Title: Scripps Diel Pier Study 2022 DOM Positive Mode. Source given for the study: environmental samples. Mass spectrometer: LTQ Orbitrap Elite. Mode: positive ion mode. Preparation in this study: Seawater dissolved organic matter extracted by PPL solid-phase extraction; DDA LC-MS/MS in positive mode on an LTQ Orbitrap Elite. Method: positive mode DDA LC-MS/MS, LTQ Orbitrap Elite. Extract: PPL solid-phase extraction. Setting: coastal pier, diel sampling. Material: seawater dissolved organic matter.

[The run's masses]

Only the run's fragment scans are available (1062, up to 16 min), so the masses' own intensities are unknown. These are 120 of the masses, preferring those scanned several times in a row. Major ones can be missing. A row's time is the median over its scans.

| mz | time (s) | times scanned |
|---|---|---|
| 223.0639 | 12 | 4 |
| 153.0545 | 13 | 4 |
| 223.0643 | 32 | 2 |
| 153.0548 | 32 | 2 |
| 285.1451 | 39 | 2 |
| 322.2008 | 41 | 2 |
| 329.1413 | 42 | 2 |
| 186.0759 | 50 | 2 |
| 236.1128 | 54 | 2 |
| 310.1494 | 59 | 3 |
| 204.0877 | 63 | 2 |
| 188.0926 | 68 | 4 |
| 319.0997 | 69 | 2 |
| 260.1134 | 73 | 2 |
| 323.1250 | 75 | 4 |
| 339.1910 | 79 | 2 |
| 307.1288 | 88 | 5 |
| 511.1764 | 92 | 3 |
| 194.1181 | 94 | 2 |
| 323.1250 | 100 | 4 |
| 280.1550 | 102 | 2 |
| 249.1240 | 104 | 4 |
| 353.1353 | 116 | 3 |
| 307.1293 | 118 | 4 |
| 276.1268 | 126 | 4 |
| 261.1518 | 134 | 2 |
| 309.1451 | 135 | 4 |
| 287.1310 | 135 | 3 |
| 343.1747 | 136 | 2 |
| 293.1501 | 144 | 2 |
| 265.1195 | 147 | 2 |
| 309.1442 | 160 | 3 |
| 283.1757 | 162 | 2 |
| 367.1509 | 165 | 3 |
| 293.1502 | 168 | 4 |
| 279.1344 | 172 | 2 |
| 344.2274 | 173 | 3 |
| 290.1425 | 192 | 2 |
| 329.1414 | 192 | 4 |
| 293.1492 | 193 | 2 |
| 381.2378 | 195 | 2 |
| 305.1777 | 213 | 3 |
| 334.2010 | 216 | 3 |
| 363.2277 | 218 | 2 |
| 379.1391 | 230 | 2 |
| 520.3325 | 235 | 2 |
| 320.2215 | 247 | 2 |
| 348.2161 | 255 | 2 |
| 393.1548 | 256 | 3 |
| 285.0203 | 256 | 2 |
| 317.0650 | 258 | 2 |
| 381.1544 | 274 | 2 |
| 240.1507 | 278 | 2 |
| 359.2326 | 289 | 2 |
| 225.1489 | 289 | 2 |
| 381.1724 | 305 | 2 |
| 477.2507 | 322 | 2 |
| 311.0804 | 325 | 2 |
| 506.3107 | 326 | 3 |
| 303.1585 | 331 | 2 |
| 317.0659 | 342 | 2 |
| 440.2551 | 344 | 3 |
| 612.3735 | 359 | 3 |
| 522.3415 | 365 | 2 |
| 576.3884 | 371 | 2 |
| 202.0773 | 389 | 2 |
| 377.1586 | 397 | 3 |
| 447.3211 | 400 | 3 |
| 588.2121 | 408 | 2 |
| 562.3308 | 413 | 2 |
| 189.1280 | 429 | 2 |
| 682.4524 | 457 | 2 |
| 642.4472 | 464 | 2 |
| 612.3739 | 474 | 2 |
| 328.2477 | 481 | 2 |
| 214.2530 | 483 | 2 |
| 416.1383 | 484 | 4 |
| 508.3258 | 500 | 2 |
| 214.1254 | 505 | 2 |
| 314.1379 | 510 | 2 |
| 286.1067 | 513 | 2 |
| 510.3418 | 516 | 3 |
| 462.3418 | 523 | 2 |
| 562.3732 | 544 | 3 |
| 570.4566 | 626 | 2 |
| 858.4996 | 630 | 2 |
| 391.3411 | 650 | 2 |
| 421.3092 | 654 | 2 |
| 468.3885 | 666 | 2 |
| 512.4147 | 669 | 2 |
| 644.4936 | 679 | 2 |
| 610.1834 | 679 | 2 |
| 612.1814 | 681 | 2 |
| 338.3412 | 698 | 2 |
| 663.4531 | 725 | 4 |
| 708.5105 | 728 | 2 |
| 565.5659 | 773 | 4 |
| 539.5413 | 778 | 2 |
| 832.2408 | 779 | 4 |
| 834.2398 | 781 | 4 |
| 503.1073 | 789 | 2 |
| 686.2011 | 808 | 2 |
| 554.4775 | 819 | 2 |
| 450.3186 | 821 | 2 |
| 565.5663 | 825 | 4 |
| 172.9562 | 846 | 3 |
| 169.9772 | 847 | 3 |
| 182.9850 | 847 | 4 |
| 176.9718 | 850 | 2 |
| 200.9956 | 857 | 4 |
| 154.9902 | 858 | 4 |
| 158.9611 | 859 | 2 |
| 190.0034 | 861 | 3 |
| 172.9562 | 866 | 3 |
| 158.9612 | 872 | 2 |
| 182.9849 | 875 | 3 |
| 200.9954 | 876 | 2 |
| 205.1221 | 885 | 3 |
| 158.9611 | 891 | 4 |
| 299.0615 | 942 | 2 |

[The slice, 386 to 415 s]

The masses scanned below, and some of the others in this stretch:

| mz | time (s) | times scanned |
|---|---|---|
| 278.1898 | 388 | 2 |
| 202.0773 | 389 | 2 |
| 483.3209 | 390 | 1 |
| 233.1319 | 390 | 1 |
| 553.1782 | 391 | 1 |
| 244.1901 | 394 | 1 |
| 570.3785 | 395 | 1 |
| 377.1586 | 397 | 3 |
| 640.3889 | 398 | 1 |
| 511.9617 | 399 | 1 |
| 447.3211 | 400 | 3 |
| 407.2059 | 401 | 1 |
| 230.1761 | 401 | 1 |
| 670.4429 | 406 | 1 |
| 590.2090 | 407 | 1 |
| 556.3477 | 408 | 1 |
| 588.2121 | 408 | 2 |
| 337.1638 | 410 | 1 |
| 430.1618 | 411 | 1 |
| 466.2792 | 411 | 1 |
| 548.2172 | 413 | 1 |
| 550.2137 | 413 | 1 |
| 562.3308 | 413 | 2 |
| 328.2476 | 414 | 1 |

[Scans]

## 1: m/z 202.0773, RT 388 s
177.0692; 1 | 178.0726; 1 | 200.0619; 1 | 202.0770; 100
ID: Probably not a sample metabolite as such: calcium adduct ion, CaC10H14N2+.

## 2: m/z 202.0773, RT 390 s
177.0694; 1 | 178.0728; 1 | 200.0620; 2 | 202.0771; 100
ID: Probably not a sample metabolite as such: calcium adduct ion, CaC10H14N2+.

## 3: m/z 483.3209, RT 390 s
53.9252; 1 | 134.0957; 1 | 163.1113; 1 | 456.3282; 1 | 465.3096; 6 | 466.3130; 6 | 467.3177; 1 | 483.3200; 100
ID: Best ion formula, uncertain: C29H43N2O4+.

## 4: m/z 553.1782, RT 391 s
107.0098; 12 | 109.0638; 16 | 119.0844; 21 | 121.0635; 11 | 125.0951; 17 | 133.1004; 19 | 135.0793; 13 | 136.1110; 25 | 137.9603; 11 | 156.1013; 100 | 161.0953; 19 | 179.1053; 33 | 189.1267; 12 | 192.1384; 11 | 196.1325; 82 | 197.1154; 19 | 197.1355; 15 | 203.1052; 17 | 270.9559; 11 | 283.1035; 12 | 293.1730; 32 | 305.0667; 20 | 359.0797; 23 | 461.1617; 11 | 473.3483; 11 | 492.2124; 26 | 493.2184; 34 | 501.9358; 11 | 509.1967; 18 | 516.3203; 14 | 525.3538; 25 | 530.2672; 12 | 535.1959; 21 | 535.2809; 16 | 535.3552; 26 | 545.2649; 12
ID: By mass alone: 156.1013 C8H14NO2+, 136.1110 C9H14N+, 133.1004 C10H13+, 119.0844 C9H11+.

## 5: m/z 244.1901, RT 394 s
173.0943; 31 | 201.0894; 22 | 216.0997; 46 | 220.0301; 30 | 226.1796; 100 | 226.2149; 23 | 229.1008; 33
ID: Best ion formula, uncertain: C13H26NO3+. A better scan would help confirm this.

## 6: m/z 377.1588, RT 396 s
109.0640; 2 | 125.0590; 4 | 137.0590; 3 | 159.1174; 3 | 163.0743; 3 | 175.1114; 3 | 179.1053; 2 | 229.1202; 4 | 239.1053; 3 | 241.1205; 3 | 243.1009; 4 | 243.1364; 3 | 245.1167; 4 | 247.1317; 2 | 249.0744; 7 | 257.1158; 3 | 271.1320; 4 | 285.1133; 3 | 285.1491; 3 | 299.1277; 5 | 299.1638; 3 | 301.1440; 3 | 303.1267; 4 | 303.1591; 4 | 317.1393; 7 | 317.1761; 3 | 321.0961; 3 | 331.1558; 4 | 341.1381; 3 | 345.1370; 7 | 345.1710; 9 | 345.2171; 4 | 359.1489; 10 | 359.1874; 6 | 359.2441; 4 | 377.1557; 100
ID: Ion formula C20H25O7+; adduct and structure open. A better scan would help confirm this.

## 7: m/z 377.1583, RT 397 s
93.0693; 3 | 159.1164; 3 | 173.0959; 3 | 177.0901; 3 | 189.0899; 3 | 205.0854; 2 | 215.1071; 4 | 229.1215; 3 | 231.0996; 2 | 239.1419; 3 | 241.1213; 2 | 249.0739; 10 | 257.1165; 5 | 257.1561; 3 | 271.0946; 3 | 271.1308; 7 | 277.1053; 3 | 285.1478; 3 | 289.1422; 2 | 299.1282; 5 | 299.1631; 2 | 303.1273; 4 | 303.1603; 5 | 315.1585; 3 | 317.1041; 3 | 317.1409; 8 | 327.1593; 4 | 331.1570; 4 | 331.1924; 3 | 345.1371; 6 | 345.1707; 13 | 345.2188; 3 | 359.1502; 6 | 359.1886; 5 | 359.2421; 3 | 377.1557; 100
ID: Ion formula C20H25O7+; adduct and structure open. A better scan would help confirm this.

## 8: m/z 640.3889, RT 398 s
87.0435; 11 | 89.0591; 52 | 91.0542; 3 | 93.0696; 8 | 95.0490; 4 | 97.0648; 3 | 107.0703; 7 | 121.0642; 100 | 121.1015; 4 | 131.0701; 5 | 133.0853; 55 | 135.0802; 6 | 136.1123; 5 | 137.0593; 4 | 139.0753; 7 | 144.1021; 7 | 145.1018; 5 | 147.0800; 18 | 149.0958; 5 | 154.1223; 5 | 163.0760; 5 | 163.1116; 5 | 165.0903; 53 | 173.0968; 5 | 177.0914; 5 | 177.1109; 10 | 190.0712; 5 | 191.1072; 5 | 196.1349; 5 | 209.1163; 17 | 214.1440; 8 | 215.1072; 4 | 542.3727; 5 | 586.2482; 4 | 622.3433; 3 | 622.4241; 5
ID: Likely OCCOCCOCCOCCOCCOCCOCCOCCOCCOCCOCCOCCOc1ccccc1 (C30H54O13, [M+NH4]+). Likely class: Phenol ethers.
Annotated peaks:
- m/z 209.1163 C12H17O3+ (piece *CCOCCOCCOc1ccccc1)
- m/z 177.1109 C8H17O4+ (piece *CCOCCOCCOCCO)
- m/z 165.0903 C10H13O2+ (piece *CCOCCOc1ccccc1)
- m/z 163.1116 C11H15O+
- m/z 154.1223 C9H16NO+
- m/z 149.0958 C10H13O+
- m/z 147.0800 C10H11O+
- m/z 139.0753 C8H11O2+ (piece *OCCOc1ccccc1)
- m/z 137.0593 C8H9O2+ (piece *OCCOc1ccccc1)
- m/z 135.0802 C9H11O+
- m/z 133.0853 C6H13O3+ (piece *CCOCCOCCO)
- m/z 131.0701 C6H11O3+
- m/z 121.1015 C9H13+
- m/z 121.0642 C8H9O+ (piece *CCOc1ccccc1)
- m/z 107.0703 C4H11O3+ (piece *OCCOCCO)
- m/z 93.0696 C7H9+
- m/z 89.0591 C4H9O2+ (piece *CCOCCO)
- m/z 87.0435 C4H7O2+
Candidates for C30H54O13 [M+NH4]+, with the chance of each:
- OCCOCCOCCOCCOCCOCCOCCOCCOCCOCCOCCOCCOc1ccccc1 (0.73)
- not listed (0.27)

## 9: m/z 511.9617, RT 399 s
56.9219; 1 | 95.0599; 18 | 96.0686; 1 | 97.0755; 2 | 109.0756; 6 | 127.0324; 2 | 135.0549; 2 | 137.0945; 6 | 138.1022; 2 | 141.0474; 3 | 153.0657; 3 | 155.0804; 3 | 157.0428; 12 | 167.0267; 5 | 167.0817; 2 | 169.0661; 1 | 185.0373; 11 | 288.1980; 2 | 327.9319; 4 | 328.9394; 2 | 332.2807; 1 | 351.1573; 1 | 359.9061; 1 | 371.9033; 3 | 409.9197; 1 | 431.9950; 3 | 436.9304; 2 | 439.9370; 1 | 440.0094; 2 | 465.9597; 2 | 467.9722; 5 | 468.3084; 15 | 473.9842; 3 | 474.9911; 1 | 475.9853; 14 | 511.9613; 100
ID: Neutral losses: HPO3 to 431.9950. By mass alone: 155.0804 C7H11N2O2+, 153.0657 C7H9N2O2+, 138.1022 C7H12N3+, 109.0756 C6H9N2+, 97.0755 C5H9N2+, 95.0599 C5H7N2+.

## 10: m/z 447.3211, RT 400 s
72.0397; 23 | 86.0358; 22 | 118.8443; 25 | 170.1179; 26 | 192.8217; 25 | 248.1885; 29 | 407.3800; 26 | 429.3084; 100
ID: Best ion formula, uncertain: C26H43N2O4+.

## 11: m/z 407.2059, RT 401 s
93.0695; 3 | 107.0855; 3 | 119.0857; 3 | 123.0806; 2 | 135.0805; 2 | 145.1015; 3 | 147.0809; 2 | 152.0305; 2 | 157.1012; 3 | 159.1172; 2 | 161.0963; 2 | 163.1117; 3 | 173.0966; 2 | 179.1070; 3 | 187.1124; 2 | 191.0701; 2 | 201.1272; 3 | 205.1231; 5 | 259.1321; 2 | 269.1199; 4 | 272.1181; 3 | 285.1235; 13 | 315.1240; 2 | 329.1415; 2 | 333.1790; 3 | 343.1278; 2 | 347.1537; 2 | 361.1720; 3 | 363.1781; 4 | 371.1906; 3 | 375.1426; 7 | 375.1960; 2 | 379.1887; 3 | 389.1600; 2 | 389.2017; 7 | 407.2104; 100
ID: By mass alone: 107.0855 C8H11+, 93.0695 C7H9+.

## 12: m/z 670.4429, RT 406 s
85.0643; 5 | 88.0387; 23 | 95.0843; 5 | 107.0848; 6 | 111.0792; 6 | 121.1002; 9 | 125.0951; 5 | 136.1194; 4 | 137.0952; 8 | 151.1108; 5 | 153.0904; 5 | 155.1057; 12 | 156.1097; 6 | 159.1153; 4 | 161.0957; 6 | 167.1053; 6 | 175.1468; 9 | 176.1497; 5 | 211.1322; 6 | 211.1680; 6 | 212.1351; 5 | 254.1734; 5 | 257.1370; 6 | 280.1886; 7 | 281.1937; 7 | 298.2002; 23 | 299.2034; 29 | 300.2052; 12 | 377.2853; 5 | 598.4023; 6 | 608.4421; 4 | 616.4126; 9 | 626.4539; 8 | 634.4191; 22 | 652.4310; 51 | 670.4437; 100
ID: Neutral losses: H2O to 652.4310, 2 H2O to 634.4191. By mass alone: 155.1057 C9H15O2+, 153.0904 C9H13O2+, 151.1108 C10H15O+, 137.0952 C9H13O+, 121.1002 C9H13+, 107.0848 C8H11+, 88.0387 C3H6NO2+, 85.0643 C5H9O+.

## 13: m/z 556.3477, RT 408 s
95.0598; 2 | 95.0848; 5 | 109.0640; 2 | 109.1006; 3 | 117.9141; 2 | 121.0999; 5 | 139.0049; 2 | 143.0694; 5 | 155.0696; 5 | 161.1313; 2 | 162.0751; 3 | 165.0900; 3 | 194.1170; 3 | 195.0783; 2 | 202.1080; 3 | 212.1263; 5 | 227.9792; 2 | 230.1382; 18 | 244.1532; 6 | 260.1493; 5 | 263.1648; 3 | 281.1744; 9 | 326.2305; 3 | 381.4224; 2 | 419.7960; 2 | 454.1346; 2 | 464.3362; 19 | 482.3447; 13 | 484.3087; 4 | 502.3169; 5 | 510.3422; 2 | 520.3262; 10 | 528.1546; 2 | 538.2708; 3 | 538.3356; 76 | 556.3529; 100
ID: Neutral losses: H2O to 538.3356, 2 H2O to 520.3262, C2H2O3 to 482.3447. By mass alone: 155.0696 C8H11O3+, 143.0694 C7H11O3+, 95.0848 C7H11+.

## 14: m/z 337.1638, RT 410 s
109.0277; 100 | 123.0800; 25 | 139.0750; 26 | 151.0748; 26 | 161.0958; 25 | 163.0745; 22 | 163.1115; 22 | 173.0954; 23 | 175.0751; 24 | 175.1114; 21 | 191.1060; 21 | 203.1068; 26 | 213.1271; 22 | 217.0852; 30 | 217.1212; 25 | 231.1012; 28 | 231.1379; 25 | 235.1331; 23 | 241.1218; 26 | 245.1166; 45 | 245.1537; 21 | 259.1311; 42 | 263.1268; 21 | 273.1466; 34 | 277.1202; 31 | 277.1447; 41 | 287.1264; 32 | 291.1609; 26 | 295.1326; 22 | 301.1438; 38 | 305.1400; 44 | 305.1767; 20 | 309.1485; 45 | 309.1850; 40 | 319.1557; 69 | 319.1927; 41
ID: Likely formula C18H24O6 ([M+H]+, ion C18H25O6+).
Annotated peaks:
- m/z 287.1264 C17H19O4+
- m/z 273.1466 C17H21O3+ (loss of CH2O2 + H2O)
- m/z 263.1268 C15H19O4+ (loss of C3H6O2)
- m/z 259.1311 C16H19O3+ (loss of C2H6O3)
- m/z 245.1166 C15H17O3+ (loss of C3H8O3)
- m/z 241.1218 C16H17O2+
- m/z 231.1012 C14H15O3+
- m/z 217.1212 C14H17O2+
- m/z 217.0852 C13H13O3+
- m/z 213.1271 C15H17O+
- m/z 191.1060 C12H15O2+
- m/z 175.1114 C12H15O+
- m/z 175.0751 C11H11O2+
- m/z 173.0954 C12H13O+
- m/z 163.1115 C11H15O+
- m/z 163.0745 C10H11O2+
- m/z 161.0958 C11H13O+
- m/z 151.0748 C9H11O2+
- m/z 139.0750 C8H11O2+
- m/z 123.0800 C8H11O+
- m/z 109.0277 C6H5O2+

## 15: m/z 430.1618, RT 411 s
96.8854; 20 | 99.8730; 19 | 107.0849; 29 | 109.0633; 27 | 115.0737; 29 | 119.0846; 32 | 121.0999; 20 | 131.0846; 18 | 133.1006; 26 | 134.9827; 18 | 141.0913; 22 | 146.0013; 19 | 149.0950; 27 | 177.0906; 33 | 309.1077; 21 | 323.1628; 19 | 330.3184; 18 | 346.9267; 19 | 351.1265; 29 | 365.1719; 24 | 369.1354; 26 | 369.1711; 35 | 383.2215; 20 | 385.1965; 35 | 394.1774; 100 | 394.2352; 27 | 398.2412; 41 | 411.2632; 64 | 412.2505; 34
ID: By mass alone: 149.0950 C10H13O+, 133.1006 C10H13+, 131.0846 C10H11+, 119.0846 C9H11+, 107.0849 C8H11+.

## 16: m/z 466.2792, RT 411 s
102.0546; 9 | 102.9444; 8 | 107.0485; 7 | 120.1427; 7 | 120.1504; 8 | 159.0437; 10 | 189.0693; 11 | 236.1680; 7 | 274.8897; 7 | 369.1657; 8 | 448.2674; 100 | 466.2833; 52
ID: Best ion formula, uncertain: C25H40NO7+.
Annotated peaks:
- m/z 466.2833 precursor
- m/z 448.2674 C25H38NO6+ (loss of H2O)
- m/z 189.0693 C15H9+
- m/z 159.0437 C10H7O2+
- m/z 107.0485 C7H7O+
- m/z 102.0546 C4H8NO2+
Candidates for C25H39NO7 [M+H]+, with the chance of each:
- CCN1CC2(COC)CCC(O)C34C5CC6C(OC)CC7(OCOC7(C(OC)C23)C14)C5C6O (0.11)
- CCN1CC2(COC)CCC(OC)C34C2CC2(OCOC25CC(OC)C2CC3(O)C5C2O)C14 (0.04)
- not listed (0.85)

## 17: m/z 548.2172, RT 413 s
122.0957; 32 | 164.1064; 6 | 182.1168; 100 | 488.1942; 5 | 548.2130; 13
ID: Candidate ion formulas, none certain: C20H38NO16+ 0.72; C33H30N3O5+ 0.11; C24H40NO9P2+ 0.11. If C20H38NO16+: assigned ions: 488.1942 C18H34NO14+, 182.1168 C10H16NO2+, 164.1064 C10H14NO+, 122.0957 C8H12N+.

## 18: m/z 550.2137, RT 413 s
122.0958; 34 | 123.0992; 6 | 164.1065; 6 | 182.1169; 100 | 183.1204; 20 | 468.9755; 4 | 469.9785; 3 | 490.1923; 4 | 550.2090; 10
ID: By mass alone: 164.1065 C10H14NO+, 122.0958 C8H12N+.

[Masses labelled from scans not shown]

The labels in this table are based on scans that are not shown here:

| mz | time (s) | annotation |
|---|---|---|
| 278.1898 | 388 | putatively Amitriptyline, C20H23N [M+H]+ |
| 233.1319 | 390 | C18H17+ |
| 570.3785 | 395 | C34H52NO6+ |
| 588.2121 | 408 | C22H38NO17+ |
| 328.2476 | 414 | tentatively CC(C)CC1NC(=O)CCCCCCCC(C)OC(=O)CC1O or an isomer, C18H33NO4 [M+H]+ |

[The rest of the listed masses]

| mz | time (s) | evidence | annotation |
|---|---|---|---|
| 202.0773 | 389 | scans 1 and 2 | probably a calcium adduct ion |
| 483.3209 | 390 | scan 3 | tentatively C29H43N2O4+ |
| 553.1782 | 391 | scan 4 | unknown |
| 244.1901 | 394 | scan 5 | tentatively C13H26NO3+ |
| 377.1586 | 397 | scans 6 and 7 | probably C20H25O7+ |
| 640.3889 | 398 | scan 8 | likely OCCOCCOCCOCCOCCOCCOCCOCCOCCOCCOCCOCCOc1ccccc1, C30H54O13 [M+NH4]+, usually a lab contaminant |
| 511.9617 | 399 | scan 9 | unknown |
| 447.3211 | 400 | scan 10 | tentatively C26H43N2O4+ |
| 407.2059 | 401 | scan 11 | unknown |
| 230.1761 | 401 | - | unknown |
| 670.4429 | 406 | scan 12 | unknown |
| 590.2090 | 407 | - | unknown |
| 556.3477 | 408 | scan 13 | unknown |
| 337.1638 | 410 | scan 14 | probably C18H24O6 [M+H]+ |
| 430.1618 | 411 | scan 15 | unknown |
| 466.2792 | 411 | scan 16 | tentatively C25H40NO7+ |
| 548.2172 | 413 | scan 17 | unknown |
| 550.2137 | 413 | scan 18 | unknown |
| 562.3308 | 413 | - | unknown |